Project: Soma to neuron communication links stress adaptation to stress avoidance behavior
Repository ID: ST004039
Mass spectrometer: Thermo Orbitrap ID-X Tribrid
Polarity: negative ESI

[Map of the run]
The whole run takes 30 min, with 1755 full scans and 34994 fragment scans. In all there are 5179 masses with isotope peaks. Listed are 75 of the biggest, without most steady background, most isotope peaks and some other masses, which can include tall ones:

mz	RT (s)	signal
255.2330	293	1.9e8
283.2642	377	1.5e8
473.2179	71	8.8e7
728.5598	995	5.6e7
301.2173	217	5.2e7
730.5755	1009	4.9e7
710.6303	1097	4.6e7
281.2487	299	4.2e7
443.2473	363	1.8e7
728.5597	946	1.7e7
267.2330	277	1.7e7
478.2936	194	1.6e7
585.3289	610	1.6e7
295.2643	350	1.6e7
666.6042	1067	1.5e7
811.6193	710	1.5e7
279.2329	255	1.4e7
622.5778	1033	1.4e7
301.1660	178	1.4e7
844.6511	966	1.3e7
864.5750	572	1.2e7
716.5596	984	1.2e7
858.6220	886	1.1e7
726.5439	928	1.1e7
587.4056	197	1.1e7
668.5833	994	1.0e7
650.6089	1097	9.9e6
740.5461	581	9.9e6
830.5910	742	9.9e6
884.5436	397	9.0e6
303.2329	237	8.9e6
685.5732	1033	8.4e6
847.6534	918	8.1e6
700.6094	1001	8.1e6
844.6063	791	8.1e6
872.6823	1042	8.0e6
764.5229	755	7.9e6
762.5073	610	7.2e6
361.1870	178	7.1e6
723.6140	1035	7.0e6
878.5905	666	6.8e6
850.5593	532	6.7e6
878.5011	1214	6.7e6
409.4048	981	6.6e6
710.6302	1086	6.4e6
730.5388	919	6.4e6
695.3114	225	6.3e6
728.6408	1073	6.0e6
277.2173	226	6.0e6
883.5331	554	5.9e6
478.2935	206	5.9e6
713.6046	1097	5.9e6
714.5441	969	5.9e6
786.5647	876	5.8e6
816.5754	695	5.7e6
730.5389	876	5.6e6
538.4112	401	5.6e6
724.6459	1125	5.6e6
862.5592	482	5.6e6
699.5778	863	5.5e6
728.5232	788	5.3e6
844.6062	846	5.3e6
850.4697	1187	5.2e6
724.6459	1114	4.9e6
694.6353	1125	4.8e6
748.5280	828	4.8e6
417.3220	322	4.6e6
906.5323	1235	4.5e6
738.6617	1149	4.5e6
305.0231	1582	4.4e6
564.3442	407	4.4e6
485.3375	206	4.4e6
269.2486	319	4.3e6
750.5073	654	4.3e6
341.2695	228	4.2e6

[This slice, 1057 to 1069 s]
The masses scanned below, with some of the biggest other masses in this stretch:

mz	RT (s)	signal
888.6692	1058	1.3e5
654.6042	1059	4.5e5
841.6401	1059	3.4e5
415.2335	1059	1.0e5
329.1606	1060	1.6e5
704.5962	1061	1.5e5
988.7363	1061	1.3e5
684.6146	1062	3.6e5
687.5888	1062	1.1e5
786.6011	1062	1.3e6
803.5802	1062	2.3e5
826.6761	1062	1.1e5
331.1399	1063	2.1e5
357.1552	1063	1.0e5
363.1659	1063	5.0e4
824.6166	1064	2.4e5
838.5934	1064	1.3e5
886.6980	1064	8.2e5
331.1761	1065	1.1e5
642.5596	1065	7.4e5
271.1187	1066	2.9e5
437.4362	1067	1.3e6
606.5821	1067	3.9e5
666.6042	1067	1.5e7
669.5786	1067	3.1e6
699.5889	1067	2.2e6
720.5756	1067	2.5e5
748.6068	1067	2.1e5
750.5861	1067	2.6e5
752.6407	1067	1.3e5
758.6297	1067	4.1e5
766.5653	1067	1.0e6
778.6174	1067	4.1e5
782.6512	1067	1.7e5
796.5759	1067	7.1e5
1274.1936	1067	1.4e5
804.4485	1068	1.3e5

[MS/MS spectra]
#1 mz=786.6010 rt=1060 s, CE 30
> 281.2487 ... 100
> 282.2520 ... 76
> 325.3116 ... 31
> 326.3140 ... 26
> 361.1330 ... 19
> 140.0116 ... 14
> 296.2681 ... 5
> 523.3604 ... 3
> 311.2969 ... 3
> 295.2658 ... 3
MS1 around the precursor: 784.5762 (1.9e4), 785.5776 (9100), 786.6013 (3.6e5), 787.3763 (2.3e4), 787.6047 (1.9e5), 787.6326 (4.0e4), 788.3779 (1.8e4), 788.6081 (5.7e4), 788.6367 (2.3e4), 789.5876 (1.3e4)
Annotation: PE 18:1_21:0, C44H86NO8P, [M-H]-; phosphatidylethanolamine by its class-specific fragments. Double-bond positions are not determined.
Peak formulas, by exact mass: 325.3116: C21H41O2-; 281.2487: C18H33O2-; 140.0116: C2H7NO4P-

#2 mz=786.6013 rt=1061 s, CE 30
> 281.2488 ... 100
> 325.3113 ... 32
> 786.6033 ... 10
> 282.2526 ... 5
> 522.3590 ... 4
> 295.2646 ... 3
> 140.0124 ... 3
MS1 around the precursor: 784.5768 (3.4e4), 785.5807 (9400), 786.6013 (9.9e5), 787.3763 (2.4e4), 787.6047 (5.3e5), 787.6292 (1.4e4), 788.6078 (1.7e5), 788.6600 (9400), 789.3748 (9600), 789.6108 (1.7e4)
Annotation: PE 18:1_21:0, C44H86NO8P, [M-H]-; phosphatidylethanolamine by its class-specific fragments. Double-bond positions are not determined.
Peak formulas, by exact mass: 786.6033: precursor; 325.3113: C21H41O2-; 281.2488: C18H33O2-

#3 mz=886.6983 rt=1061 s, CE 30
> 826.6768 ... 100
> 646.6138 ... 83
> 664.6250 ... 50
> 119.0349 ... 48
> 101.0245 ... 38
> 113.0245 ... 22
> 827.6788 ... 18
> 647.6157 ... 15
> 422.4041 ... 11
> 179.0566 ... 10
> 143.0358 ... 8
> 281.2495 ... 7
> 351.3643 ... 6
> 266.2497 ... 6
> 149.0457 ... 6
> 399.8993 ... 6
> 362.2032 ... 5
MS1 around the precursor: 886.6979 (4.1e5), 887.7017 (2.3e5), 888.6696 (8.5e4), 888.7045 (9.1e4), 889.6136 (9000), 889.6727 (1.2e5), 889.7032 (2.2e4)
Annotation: C50H96NO11-; most likely C48H93NO9 as [M+CH3COO]-. No structure assigned. (p = 0.98).
Peak formulas, by exact mass: 826.6768: C48H92NO9- loss of C2H4O2; 664.6250: C42H82NO4-; 646.6138: C42H80NO3-; 351.3643: C24H47O-; 281.2495: C18H33O2-; 266.2497: C17H32NO-; 179.0566: C6H11O6-; 149.0457: C5H9O5-; 143.0358: C6H7O4-; 119.0349: C4H7O4-; 113.0245: C5H5O3-; 101.0245: C4H5O3-

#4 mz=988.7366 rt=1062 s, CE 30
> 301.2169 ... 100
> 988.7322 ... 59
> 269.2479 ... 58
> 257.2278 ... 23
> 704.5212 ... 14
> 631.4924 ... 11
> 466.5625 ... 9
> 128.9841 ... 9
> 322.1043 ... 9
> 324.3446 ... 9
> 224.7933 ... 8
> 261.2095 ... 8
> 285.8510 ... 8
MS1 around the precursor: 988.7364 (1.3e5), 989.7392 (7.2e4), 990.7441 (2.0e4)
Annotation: C58H103NO9P-; most likely C58H104NO9P as [M-H]-. No structure assigned. (p = 0.90).
Structure candidates for C58H104NO9P [M-H]-, most likely first: CCC=CCC=CCC=CCC=CCC=CCCCC(=O)OC(COC(=O)CCCCCCCCCCCCCCCC)COP(=O)(O)OCCNC(=O)CCCCCCCCCCCCCCC 0.09; CCC=CCC=CCC=CCC=CCC=CCCCC(=O)OCC(COP(=O)(O)OCCNC(=O)CCCCCCCCCCCCCCC)OC(=O)CCCCCCCCCCCCCCCC 0.05; not listed 0.86
Peak formulas, by exact mass: 988.7322: precursor; 301.2169: C20H29O2-; 269.2479: C17H33O2-; 257.2278: C19H29-

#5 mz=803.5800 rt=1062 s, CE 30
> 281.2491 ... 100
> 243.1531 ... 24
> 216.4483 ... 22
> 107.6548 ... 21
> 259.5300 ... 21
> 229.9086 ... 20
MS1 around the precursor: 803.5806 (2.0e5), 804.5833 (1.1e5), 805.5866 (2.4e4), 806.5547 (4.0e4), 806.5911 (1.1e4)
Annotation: Best ion formula, uncertain: C44H84O10P-.

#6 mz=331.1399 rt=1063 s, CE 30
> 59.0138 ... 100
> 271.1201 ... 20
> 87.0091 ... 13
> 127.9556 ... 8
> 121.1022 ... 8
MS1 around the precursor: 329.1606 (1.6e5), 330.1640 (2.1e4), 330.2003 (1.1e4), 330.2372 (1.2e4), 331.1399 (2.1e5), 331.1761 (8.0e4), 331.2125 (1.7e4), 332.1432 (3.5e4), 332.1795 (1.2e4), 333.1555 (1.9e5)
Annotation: The ion is C15H23O8-. (p = 0.99).
Peak formulas, by exact mass: 121.1022: C9H13-; 87.0091: C3H3O3-; 59.0138: C2H3O2-

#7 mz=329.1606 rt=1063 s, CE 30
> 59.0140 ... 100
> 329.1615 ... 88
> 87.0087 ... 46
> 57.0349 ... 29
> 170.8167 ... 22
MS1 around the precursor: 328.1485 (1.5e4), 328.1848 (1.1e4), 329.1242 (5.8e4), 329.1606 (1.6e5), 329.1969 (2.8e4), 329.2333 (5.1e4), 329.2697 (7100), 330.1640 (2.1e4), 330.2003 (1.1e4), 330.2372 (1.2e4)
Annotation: The ion is C16H25O7-. (p = 0.95).
Peak formulas, by exact mass: 329.1615: precursor; 87.0087: C3H3O3-; 59.0140: C2H3O2-; 57.0349: C3H5O-

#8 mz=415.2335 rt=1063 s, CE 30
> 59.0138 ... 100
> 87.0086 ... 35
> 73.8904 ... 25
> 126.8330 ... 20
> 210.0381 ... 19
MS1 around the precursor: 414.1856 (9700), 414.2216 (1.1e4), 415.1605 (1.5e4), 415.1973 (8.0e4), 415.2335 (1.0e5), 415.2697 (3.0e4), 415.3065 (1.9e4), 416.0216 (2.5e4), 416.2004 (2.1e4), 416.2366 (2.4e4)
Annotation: The ion is C21H35O8-. (p = 0.91).
Peak formulas, by exact mass: 87.0086: C3H3O3-; 59.0138: C2H3O2-

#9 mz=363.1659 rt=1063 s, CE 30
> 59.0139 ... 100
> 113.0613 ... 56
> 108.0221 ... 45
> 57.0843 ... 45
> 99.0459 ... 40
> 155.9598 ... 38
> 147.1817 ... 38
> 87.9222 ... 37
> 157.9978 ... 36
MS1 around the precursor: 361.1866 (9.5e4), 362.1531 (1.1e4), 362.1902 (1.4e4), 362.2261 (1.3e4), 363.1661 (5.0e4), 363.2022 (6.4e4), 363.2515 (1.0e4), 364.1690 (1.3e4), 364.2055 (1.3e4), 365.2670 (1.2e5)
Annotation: Best ion formula, uncertain: C16H27O9-. Another ion of the same compound would help confirm this. (p = 0.76) The spectrum may be mixed.
Peak formulas, by exact mass: 113.0613: C6H9O2-; 108.0221: C6H4O2-•; 99.0459: C5H7O2-; 59.0139: C2H3O2-

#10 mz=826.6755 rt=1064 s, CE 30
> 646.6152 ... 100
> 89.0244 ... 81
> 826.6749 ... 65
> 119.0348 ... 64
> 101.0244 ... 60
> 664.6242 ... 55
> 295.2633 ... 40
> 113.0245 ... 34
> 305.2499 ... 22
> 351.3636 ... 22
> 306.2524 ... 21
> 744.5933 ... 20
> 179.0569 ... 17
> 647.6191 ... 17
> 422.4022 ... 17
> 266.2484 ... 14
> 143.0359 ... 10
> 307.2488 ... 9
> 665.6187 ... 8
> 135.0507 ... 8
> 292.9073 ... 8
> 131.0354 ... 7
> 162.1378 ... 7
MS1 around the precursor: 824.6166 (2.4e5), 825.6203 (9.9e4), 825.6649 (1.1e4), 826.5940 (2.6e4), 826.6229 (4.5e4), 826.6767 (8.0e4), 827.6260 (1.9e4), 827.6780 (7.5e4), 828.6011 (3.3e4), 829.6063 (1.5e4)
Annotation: Comes out with scan 3, and together they fit one molecule, C48H93NO9, as [M+CH3COO]- there and [M-H]- here. So this ion is probably C48H92NO9-.
Peak formulas, by exact mass: 826.6749: precursor; 744.5933: C46H80O7-•; 664.6242: C42H82NO4- loss of C6H10O5; 646.6152: C42H80NO3- loss of C6H12O6; 351.3636: C24H47O-; 307.2488: C16H35O5-; 266.2484: C17H32NO-; 179.0569: C6H11O6-; 143.0359: C6H7O4-; 131.0354: C5H7O4-; 119.0348: C4H7O4-; 113.0245: C5H5O3-; 101.0244: C4H5O3-; 89.0244: C3H5O3-

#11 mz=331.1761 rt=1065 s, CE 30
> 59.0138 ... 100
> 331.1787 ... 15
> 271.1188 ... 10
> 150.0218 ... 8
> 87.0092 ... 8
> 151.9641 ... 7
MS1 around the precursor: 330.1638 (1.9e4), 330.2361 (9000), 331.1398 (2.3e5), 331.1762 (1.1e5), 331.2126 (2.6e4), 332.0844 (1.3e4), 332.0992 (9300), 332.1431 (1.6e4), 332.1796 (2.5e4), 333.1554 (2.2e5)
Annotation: The ion is C16H27O7-. (p = 0.98).
Peak formulas, by exact mass: 331.1787: precursor; 271.1188: C13H19O6- loss of C3H8O; 87.0092: C3H3O3-; 59.0138: C2H3O2-

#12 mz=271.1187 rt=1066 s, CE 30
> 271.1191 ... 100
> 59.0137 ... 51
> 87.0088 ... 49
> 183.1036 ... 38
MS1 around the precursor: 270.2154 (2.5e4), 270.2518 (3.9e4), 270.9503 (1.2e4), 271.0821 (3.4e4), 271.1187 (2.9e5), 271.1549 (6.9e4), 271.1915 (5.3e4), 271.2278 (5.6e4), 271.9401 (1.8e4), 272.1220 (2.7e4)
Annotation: The ion is C13H19O6-. (p = 0.99).
Peak formulas, by exact mass: 271.1191: precursor; 183.1036: C10H15O3- loss of C3H4O3; 87.0088: C3H3O3- loss of C10H16O3; 59.0137: C2H3O2-

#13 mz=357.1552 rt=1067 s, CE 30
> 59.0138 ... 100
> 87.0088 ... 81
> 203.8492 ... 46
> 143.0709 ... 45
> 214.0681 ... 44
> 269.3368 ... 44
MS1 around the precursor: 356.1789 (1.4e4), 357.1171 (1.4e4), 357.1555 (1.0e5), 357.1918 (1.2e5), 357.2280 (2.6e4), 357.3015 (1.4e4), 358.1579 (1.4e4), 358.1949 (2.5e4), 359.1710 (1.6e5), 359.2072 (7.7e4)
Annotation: The ion is C17H25O8-. (p = 0.96).
Peak formulas, by exact mass: 143.0709: C7H11O3-; 87.0088: C3H3O3-; 59.0138: C2H3O2-

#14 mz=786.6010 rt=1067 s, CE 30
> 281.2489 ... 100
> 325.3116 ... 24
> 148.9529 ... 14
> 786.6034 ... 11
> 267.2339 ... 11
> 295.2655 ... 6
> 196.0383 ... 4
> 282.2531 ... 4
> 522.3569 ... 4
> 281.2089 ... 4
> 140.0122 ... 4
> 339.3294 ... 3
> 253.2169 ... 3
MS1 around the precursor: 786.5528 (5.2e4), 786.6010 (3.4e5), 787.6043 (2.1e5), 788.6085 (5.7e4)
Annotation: PE 18:1_21:0, C44H86NO8P, [M-H]-; phosphatidylethanolamine by its class-specific fragments. Double-bond positions are not determined.
Peak formulas, by exact mass: 786.6034: precursor; 522.3569: C26H53NO7P-; 325.3116: C21H41O2-; 281.2489: C18H33O2-; 267.2339: C17H31O2-; 196.0383: C5H11NO5P-; 148.9529: C2NO5P-•

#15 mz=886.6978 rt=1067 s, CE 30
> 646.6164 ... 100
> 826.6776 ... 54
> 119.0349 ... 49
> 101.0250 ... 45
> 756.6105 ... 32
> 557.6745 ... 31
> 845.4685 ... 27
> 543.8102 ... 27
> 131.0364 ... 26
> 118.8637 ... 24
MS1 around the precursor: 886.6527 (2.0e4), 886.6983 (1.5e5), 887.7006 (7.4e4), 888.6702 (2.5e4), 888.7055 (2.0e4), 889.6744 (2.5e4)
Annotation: Lipid HexCer 43:1;O3 (C49H95NO9, [M+HCOO]-); chains and positions are not fixed. (p = 0.92).
Peak formulas, by exact mass: 826.6776: C48H92NO9- loss of C2H4O2; 646.6164: C42H80NO3-; 119.0349: C4H7O4-; 101.0250: C4H5O3-

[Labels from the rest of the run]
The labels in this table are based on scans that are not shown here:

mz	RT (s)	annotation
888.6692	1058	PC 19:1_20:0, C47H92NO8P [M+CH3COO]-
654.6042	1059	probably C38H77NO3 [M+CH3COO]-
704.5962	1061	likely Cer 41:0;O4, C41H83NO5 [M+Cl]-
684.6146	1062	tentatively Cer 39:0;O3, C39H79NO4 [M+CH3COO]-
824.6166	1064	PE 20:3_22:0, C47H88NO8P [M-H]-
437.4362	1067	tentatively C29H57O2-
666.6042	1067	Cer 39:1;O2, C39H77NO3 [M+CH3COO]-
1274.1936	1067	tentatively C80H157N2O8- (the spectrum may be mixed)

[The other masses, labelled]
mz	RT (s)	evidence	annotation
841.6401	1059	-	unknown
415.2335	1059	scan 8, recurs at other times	C21H35O8- (perhaps background, or a peak's tail)
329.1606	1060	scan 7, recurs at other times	C16H25O7- (perhaps background, or a peak's tail)
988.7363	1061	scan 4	probably C58H104NO9P [M-H]-
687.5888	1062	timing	probably [M+NO3]- of the molecule that gives 684.6146 (tentatively Cer 39:0;O3)
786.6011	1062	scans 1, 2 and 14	PE 18:1_21:0, C44H86NO8P [M-H]-
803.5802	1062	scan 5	tentatively C44H84O10P-
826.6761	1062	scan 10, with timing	C48H92NO9-, probably an in-source fragment of the molecule that gives 886.6980 (HexCer 43:1;O3)
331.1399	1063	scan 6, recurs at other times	C15H23O8- (perhaps background, or a peak's tail)
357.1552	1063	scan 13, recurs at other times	C17H25O8- (perhaps background, or a peak's tail)
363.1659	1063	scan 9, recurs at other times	tentatively C16H27O9- (the spectrum may be mixed) (perhaps background, or a peak's tail)
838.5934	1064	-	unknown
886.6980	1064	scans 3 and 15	HexCer 43:1;O3, C49H95NO9 [M+HCOO]-
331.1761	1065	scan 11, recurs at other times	C16H27O7- (perhaps background, or a peak's tail)
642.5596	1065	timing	probably [M+Cl]- of the molecule that gives 666.6042 (Cer 39:1;O2)
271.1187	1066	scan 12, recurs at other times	C13H19O6- (perhaps background, or a peak's tail)
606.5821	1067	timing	probably [M-H]- of the molecule that gives 666.6042 (Cer 39:1;O2)
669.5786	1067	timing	probably [M+NO3]- of the molecule that gives 666.6042 (Cer 39:1;O2)
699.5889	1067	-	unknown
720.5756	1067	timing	probably [M+CF3COO]- of the molecule that gives 666.6042 (Cer 39:1;O2)
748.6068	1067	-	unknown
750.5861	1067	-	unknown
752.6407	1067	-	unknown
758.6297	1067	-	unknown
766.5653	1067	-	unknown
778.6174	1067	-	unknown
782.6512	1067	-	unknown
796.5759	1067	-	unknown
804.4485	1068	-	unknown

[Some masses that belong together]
- At 1062 s, 2 masses probably come from one molecule, tentatively Cer 39:0;O3 (C39H79NO4): 684.6146 [M+CH3COO]- and 687.5888 [M+NO3]-.
- At 1064 s, 2 masses probably come from one molecule, HexCer 43:1;O3 (C49H95NO9): 886.6980 [M+HCOO]- and 826.6761 fragment.
- At 1067 s, 5 masses probably come from one molecule, Cer 39:1;O2 (C39H77NO3): 666.6042 [M+CH3COO]-, 606.5821 [M-H]-, 642.5596 [M+Cl]-, 669.5786 [M+NO3]- and 720.5756 [M+CF3COO]-.